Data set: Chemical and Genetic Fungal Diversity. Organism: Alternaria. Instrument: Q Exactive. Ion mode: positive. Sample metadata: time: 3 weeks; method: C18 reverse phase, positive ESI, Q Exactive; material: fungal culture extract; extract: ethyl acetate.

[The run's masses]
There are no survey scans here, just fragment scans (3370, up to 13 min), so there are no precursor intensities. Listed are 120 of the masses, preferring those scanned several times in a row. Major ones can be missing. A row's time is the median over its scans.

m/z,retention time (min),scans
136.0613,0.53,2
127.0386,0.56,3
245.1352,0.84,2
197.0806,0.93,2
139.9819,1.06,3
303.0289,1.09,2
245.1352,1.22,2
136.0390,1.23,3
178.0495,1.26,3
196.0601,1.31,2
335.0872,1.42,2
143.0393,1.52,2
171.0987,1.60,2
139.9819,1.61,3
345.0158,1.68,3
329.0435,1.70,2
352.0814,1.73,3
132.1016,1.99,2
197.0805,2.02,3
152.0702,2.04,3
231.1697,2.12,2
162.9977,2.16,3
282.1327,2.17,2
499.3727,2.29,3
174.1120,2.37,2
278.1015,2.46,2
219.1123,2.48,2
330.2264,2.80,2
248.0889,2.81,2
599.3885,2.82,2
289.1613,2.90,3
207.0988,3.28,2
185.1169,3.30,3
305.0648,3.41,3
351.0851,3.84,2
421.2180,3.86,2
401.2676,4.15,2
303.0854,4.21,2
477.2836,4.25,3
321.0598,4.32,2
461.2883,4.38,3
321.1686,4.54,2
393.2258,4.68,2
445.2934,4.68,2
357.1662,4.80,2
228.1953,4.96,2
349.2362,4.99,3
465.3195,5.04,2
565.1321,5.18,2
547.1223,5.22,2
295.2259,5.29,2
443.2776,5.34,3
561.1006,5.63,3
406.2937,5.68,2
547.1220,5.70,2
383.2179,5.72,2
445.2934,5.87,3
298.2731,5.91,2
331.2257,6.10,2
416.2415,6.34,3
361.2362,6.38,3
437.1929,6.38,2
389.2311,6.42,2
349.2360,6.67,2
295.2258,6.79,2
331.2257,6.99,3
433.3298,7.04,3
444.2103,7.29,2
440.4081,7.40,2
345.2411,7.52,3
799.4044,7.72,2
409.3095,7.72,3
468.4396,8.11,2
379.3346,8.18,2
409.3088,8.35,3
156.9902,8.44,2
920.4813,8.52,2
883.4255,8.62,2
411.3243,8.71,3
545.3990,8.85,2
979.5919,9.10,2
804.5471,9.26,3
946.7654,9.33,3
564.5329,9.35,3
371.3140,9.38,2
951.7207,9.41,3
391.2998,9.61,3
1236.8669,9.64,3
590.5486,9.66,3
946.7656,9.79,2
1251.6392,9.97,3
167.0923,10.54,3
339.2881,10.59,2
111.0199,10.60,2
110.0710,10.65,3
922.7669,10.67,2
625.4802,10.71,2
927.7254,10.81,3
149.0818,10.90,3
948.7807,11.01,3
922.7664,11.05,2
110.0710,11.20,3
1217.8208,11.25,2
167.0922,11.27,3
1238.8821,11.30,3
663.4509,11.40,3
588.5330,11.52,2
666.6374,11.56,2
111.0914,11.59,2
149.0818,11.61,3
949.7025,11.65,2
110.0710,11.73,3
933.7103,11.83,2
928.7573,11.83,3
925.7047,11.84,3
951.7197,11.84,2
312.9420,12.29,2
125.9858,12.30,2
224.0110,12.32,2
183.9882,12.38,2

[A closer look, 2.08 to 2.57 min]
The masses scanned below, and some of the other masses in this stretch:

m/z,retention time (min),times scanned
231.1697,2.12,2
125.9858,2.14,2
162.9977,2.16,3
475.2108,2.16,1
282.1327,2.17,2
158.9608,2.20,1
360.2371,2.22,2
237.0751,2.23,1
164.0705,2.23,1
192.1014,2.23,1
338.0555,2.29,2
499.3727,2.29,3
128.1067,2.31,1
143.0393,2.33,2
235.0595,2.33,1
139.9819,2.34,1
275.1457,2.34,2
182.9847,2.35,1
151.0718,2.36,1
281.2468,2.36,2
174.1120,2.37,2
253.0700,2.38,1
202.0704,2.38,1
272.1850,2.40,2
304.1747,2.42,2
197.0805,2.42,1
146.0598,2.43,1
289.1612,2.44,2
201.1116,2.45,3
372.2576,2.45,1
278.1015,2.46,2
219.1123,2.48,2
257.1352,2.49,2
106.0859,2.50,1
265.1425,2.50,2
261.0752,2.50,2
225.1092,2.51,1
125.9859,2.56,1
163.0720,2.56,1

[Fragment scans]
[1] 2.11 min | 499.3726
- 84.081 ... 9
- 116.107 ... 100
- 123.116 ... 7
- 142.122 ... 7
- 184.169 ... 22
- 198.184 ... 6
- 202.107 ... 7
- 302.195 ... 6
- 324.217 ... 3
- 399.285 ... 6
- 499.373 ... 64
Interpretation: Ion C27H51N2O6+, likely [M+H]+ of C27H50N2O6; structure open. Estimated probability 0.93.
Peak assignments:
- m/z 499.373 precursor
- m/z 399.285 C21H39N2O5+
- m/z 302.195 C15H28NO5+
- m/z 202.107 C9H16NO4+
- m/z 198.184 C12H24NO+
- m/z 184.169 C11H22NO+
- m/z 142.122 C8H16NO+
- m/z 123.116 C9H15+
- m/z 116.107 C6H14NO+
- m/z 84.081 C5H10N+

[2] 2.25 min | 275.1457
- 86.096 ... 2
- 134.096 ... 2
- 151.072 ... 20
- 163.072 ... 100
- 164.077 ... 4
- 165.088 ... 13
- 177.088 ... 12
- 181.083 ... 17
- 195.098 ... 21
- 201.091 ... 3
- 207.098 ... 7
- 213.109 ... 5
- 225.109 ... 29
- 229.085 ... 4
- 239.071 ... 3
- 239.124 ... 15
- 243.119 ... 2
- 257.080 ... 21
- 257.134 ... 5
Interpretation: Tentative composition C9H19N6O4+. Estimated probability 0.61.
Structure candidates for C9H18N6O4 [M+H]+, most likely first:
- COCN(CO)c1nc(N)nc(N(CO)COC)n1 (in silico) (9%)
- COCN(COC)c1nc(N)nc(N(CO)CO)n1 (7%)
- COCNc1nc(NCOC)nc(N(CO)CO)n1 (4%)
- something else (80%)
Peak assignments:
- m/z 257.134 C9H17N6O3+
- m/z 239.124 C9H15N6O2+
- m/z 225.109 C8H13N6O2+
- m/z 213.109 C7H13N6O2+
- m/z 207.098 C8H11N6O+
- m/z 195.098 C7H11N6O+
- m/z 181.083 C6H9N6O+
- m/z 177.088 C7H9N6+
- m/z 165.088 C6H9N6+
- m/z 163.072 C6H7N6+

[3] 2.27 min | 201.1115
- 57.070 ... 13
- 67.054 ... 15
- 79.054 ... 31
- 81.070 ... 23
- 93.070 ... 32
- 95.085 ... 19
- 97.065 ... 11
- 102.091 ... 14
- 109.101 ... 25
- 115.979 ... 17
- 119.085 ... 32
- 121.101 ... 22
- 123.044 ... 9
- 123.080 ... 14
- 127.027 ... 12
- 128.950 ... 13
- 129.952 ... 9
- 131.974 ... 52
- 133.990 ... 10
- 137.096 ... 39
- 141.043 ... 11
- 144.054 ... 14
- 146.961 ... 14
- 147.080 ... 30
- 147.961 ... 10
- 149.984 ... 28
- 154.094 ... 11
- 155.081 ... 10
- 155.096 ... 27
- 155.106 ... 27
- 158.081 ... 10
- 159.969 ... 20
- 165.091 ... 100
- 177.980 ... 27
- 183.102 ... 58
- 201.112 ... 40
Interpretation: Ion C10H17O4+, likely [M+H]+ of C10H16O4; structure open. Estimated probability 0.90.
Peak assignments:
- m/z 201.112 precursor
- m/z 165.091 C10H13O2+
- m/z 155.106 C9H15O2+
- m/z 147.080 C10H11O+
- m/z 137.096 C9H13O+
- m/z 123.080 C8H11O+
- m/z 123.044 C7H7O2+
- m/z 121.101 C9H13+
- m/z 119.085 C9H11+
- m/z 109.101 C8H13+
- m/z 97.065 C6H9O+
- m/z 95.085 C7H11+
- m/z 93.070 C7H9+
- m/z 81.070 C6H9+
- m/z 79.054 C6H7+
- m/z 67.054 C5H7+
- m/z 57.070 C4H9+

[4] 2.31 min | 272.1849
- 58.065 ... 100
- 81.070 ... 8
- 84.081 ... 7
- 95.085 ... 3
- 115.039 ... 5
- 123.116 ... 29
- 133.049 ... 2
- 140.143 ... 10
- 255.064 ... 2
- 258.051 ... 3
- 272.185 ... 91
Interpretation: Ion C14H26NO4+, likely [M+H]+ of C14H25NO4; structure open. Estimated probability 0.97. Likely class: Fatty Acyls.
Structure candidates for C14H25NO4 [M+H]+, most likely first:
- COC(=O)CCC(=O)OC1CC(C)(C)NC(C)(C)C1 (25%)
- CC1(C)CC(OC(=O)CCCC(=O)O)CC(C)(C)N1 (23%)
- CC(CC(=O)OC1CC(C)(C)NC(C)(C)C1)C(=O)O (4%)
- something else (48%)
Peak assignments:
- m/z 272.185 precursor
- m/z 140.143 C9H18N+
- m/z 123.116 C9H15+
- m/z 115.039 C5H7O3+
- m/z 84.081 C5H10N+
- m/z 81.070 C6H9+
- m/z 58.065 C3H8N+

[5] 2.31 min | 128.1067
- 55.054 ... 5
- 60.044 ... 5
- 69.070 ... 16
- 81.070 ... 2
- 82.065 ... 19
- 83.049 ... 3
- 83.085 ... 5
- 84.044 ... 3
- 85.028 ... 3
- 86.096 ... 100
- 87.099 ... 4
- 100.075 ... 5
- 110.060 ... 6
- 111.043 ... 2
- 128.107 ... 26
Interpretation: Composition C7H14NO+; not identified further. Estimated probability 1.00.
Structure candidates, most likely first:
- 3-Amino-5-methylhexanoic acid, CC(C)CC(N)CC(=O)O as [M+H-H2O]+ (24%)
- 4-butylazetidin-2-one, CCCCC1CC(=O)N1 as [M+H]+ (5%)
- 3-Amino-4-methylhexanoic acid, CCC(C)C(N)CC(=O)O as [M+H-H2O]+ (4%)
- 4-(2-methylpropyl)azetidin-2-one, CC(C)CC1CC(=O)N1 as [M+H]+ (3%)
- something else (64%)
Peak assignments:
- m/z 128.107 precursor
- m/z 100.075 C5H10NO+
- m/z 86.096 C5H12N+
- m/z 83.085 C6H11+
- m/z 82.065 C5H8N+
- m/z 69.070 C5H9+
- m/z 60.044 C2H6NO+
- m/z 55.054 C4H7+

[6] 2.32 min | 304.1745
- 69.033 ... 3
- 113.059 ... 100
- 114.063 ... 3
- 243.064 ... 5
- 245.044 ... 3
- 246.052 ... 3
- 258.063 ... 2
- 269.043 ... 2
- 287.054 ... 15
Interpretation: Tentatively C=C(C)C(=O)OCCOCCOCCOC(=O)C(=C)C (C14H22O6, [M+NH4]+). Estimated probability 0.64. Likely class: Carboxylic acids and derivatives.
Structure candidates for C14H22O6 [M+NH4]+, most likely first:
- C=C(C)C(=O)OCCOCCOCCOC(=O)C(=C)C (64%)
- something else (36%)
Peak assignments:
- m/z 113.059 C6H9O2+

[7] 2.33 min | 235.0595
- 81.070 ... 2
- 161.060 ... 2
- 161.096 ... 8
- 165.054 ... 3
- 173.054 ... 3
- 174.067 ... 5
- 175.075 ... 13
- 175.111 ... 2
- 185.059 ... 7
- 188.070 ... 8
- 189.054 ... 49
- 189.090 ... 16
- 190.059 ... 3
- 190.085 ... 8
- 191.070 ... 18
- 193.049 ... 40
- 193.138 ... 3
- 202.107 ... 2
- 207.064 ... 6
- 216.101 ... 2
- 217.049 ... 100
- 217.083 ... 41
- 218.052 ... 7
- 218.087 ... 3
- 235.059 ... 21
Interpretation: Ion C12H11O5+, likely [M+H]+ of C12H10O5; structure open. Estimated probability 0.91.
Structure candidates for C12H10O5 [M+H]+, most likely first:
- Cc1cc(=O)c2c(CC(=O)O)cc(O)cc2o1 (12%)
- Anhydrobrazilic Acid, COc1ccc2c(=O)c(CC(=O)O)coc2c1 (8%)
- 6-acetyl-5,7-dihydroxy-2-methylchromen-4-one, CC(=O)c1c(O)cc2oc(C)cc(=O)c2c1O (4%)
- something else (76%)
Peak assignments:
- m/z 235.059 precursor
- m/z 217.049 C12H9O4+
- m/z 207.064 C11H11O4+
- m/z 193.049 C10H9O4+
- m/z 191.070 C11H11O3+
- m/z 189.054 C11H9O3+

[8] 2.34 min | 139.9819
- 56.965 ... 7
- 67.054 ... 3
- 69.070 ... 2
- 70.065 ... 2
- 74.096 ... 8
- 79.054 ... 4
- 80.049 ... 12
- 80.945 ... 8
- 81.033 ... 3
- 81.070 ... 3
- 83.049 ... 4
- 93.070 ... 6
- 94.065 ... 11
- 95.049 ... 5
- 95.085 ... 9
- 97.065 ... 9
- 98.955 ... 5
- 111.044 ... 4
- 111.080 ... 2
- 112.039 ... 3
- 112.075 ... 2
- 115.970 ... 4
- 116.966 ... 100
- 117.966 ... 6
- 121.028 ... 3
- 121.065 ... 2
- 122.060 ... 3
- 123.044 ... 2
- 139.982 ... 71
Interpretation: Unassigned.

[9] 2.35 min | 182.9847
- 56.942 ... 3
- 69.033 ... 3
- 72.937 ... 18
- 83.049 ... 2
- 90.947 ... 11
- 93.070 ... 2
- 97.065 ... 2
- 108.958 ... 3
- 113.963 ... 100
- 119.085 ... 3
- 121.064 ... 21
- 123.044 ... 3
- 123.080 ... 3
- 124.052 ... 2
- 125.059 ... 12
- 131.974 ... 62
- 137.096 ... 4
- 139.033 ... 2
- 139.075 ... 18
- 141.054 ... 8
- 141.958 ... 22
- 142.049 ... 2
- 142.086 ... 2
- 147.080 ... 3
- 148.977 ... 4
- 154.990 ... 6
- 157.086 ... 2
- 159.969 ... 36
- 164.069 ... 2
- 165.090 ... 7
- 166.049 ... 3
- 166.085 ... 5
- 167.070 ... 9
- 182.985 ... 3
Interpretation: Likely inorganic or metal-containing ion. Estimated probability 0.80.

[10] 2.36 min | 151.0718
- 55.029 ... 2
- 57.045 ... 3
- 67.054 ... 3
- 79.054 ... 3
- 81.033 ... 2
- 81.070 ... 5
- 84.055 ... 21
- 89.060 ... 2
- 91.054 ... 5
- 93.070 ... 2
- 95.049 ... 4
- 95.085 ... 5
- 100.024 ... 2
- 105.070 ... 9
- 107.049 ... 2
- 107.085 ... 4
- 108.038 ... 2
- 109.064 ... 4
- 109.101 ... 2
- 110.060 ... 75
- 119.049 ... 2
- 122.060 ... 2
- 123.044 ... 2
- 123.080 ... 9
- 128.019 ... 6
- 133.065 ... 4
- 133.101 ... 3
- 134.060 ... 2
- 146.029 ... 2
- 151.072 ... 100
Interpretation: Fragments with one fitting formula: 110.060 C6H8NO+, 95.085 C7H11+, 84.055 C3H6N3+, 81.070 C6H9+.

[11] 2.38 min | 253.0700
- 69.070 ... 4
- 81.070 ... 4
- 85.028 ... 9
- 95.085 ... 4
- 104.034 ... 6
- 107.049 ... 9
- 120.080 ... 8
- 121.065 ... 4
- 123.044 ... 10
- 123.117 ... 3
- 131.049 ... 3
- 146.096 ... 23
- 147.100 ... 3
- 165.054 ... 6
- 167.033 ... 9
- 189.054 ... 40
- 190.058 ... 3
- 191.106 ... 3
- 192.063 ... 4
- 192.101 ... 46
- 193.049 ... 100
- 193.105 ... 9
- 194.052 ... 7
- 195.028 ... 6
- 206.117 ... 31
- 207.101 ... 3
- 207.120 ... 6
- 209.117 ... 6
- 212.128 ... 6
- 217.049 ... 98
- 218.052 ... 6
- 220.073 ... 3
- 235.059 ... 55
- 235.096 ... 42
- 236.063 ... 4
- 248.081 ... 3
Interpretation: Ion C12H13O6+, likely [M+H]+ of C12H12O6; structure open. Estimated probability 0.94.
Peak assignments:
- m/z 235.059 C12H11O5+
- m/z 217.049 C12H9O4+
- m/z 195.028 C9H7O5+
- m/z 193.049 C10H9O4+
- m/z 189.054 C11H9O3+
- m/z 167.033 C8H7O4+
- m/z 165.054 C9H9O3+
- m/z 123.044 C7H7O2+
- m/z 107.049 C7H7O+
- m/z 85.028 C4H5O2+
- m/z 81.070 C6H9+

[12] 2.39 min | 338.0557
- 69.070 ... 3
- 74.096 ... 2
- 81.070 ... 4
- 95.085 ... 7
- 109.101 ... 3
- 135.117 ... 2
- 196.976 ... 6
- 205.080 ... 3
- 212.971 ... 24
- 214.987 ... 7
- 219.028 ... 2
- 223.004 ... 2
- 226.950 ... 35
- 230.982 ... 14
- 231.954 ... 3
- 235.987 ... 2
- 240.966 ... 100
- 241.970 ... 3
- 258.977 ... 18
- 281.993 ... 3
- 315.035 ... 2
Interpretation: Likely inorganic or metal-containing ion. Estimated probability 0.80.

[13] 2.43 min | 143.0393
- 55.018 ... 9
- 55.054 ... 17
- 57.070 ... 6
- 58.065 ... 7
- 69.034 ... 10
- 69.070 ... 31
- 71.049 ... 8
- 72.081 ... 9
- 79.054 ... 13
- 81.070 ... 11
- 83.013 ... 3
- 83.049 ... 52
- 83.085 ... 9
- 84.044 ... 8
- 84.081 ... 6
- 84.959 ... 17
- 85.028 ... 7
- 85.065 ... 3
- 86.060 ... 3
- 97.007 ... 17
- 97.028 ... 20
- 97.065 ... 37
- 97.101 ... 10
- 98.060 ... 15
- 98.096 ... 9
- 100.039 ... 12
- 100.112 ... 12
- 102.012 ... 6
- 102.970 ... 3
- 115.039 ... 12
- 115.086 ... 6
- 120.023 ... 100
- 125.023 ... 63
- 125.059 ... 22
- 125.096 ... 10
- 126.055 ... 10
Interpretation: Fragments with one fitting formula: 98.060 C5H8NO+, 97.065 C6H9O+, 84.044 C4H6NO+, 83.049 C5H7O+, 81.070 C6H9+, 79.054 C6H7+, 71.049 C4H7O+, 69.070 C5H9+, 69.034 C4H5O+.

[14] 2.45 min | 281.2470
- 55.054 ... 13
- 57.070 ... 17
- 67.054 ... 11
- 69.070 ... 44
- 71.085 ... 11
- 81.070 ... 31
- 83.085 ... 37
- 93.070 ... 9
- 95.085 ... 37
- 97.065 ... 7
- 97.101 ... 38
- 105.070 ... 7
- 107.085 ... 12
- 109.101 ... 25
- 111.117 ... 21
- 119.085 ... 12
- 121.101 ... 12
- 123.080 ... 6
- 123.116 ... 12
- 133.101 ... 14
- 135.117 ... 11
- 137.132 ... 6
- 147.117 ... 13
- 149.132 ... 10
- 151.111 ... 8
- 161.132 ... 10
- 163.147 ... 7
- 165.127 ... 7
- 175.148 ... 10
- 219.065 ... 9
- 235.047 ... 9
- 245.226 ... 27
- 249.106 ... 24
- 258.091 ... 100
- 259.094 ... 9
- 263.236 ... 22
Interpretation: Composition C18H33O2+; not identified further. Estimated probability 1.00. Likely class: Fatty Acyls.
Peak assignments:
- m/z 263.236 C18H31O+
- m/z 245.226 C18H29+
- m/z 165.127 C11H17O+
- m/z 163.147 C12H19+
- m/z 151.111 C10H15O+
- m/z 149.132 C11H17+
- m/z 147.117 C11H15+
- m/z 137.132 C10H17+
- m/z 135.117 C10H15+
- m/z 133.101 C10H13+
- m/z 123.116 C9H15+
- m/z 123.080 C8H11O+
- m/z 121.101 C9H13+
- m/z 119.085 C9H11+
- m/z 111.117 C8H15+
- m/z 109.101 C8H13+
- m/z 107.085 C8H11+
- m/z 105.070 C8H9+
- m/z 97.101 C7H13+
- m/z 97.065 C6H9O+
- m/z 95.085 C7H11+
- m/z 93.070 C7H9+
- m/z 83.085 C6H11+
- m/z 81.070 C6H9+
- m/z 71.085 C5H11+
- m/z 69.070 C5H9+
- m/z 67.054 C5H7+
- m/z 57.070 C4H9+
- m/z 55.054 C4H7+

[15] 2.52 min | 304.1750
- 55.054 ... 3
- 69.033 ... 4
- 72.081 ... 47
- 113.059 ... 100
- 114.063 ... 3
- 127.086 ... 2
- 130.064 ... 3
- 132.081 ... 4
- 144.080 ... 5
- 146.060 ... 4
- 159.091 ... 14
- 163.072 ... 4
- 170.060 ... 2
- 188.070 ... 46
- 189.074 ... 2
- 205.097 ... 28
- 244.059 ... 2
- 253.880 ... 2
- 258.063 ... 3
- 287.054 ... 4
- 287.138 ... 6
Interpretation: Composition C14H26NO6+; not identified further. Estimated probability 0.91.
Peak assignments:
- m/z 188.070 C11H10NO2+
- m/z 113.059 C6H9O2+
- m/z 69.033 C4H5O+

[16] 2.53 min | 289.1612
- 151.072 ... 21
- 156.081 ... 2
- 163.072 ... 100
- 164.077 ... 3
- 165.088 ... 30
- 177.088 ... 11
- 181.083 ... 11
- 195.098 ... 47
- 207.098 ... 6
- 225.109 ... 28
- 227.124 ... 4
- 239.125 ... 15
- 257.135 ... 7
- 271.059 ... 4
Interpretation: Tentative composition C10H21N6O4+.

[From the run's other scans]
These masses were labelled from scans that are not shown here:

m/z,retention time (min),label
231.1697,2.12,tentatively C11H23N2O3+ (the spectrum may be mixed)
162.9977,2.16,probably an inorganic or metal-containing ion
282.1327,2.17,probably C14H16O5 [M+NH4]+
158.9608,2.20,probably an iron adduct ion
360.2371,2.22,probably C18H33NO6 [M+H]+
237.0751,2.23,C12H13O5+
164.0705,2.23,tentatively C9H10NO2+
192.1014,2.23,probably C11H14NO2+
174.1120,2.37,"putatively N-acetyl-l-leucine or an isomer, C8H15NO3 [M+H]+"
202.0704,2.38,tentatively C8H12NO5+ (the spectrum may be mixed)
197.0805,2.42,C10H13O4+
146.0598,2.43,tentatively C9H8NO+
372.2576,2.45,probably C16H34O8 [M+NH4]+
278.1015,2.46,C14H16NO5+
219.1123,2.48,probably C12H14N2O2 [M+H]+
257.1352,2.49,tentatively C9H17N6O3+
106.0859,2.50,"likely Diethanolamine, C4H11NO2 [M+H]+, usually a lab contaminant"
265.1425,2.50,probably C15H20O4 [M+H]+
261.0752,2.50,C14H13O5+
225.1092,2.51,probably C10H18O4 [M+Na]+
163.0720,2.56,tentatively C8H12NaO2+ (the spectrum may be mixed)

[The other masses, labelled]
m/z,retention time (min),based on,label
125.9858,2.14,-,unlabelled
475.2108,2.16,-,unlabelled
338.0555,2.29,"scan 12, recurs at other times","probably an inorganic or metal-containing ion (perhaps background, or a peak's tail)"
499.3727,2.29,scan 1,probably C27H50N2O6 [M+H]+
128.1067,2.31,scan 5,C7H14NO+
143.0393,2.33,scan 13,unlabelled
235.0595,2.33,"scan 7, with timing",probably [M+H-H2O]+ of the molecule that gives 253.0700 (C12H12O6)
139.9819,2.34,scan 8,unlabelled
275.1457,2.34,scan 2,tentatively C9H19N6O4+
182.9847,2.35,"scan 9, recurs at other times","probably an inorganic or metal-containing ion (perhaps background, or a peak's tail)"
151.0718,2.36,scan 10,unlabelled
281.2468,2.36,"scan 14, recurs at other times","C18H33O2+ (perhaps background, or a peak's tail)"
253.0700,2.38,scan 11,probably C12H12O6 [M+H]+
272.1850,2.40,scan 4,probably C14H25NO4 [M+H]+
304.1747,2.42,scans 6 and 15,"tentatively C=C(C)C(=O)OCCOCCOCCOC(=O)C(=C)C, C14H22O6 [M+NH4]+, usually a lab contaminant"
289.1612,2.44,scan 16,tentatively C10H21N6O4+
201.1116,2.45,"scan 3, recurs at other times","probably C10H16O4 [M+H]+ (perhaps background, or a peak's tail)"
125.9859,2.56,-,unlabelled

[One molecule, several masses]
- At 2.38 min, 2 masses probably come from one molecule, C12H12O6: 253.0700 [M+H]+ and 235.0595 [M+H-H2O]+.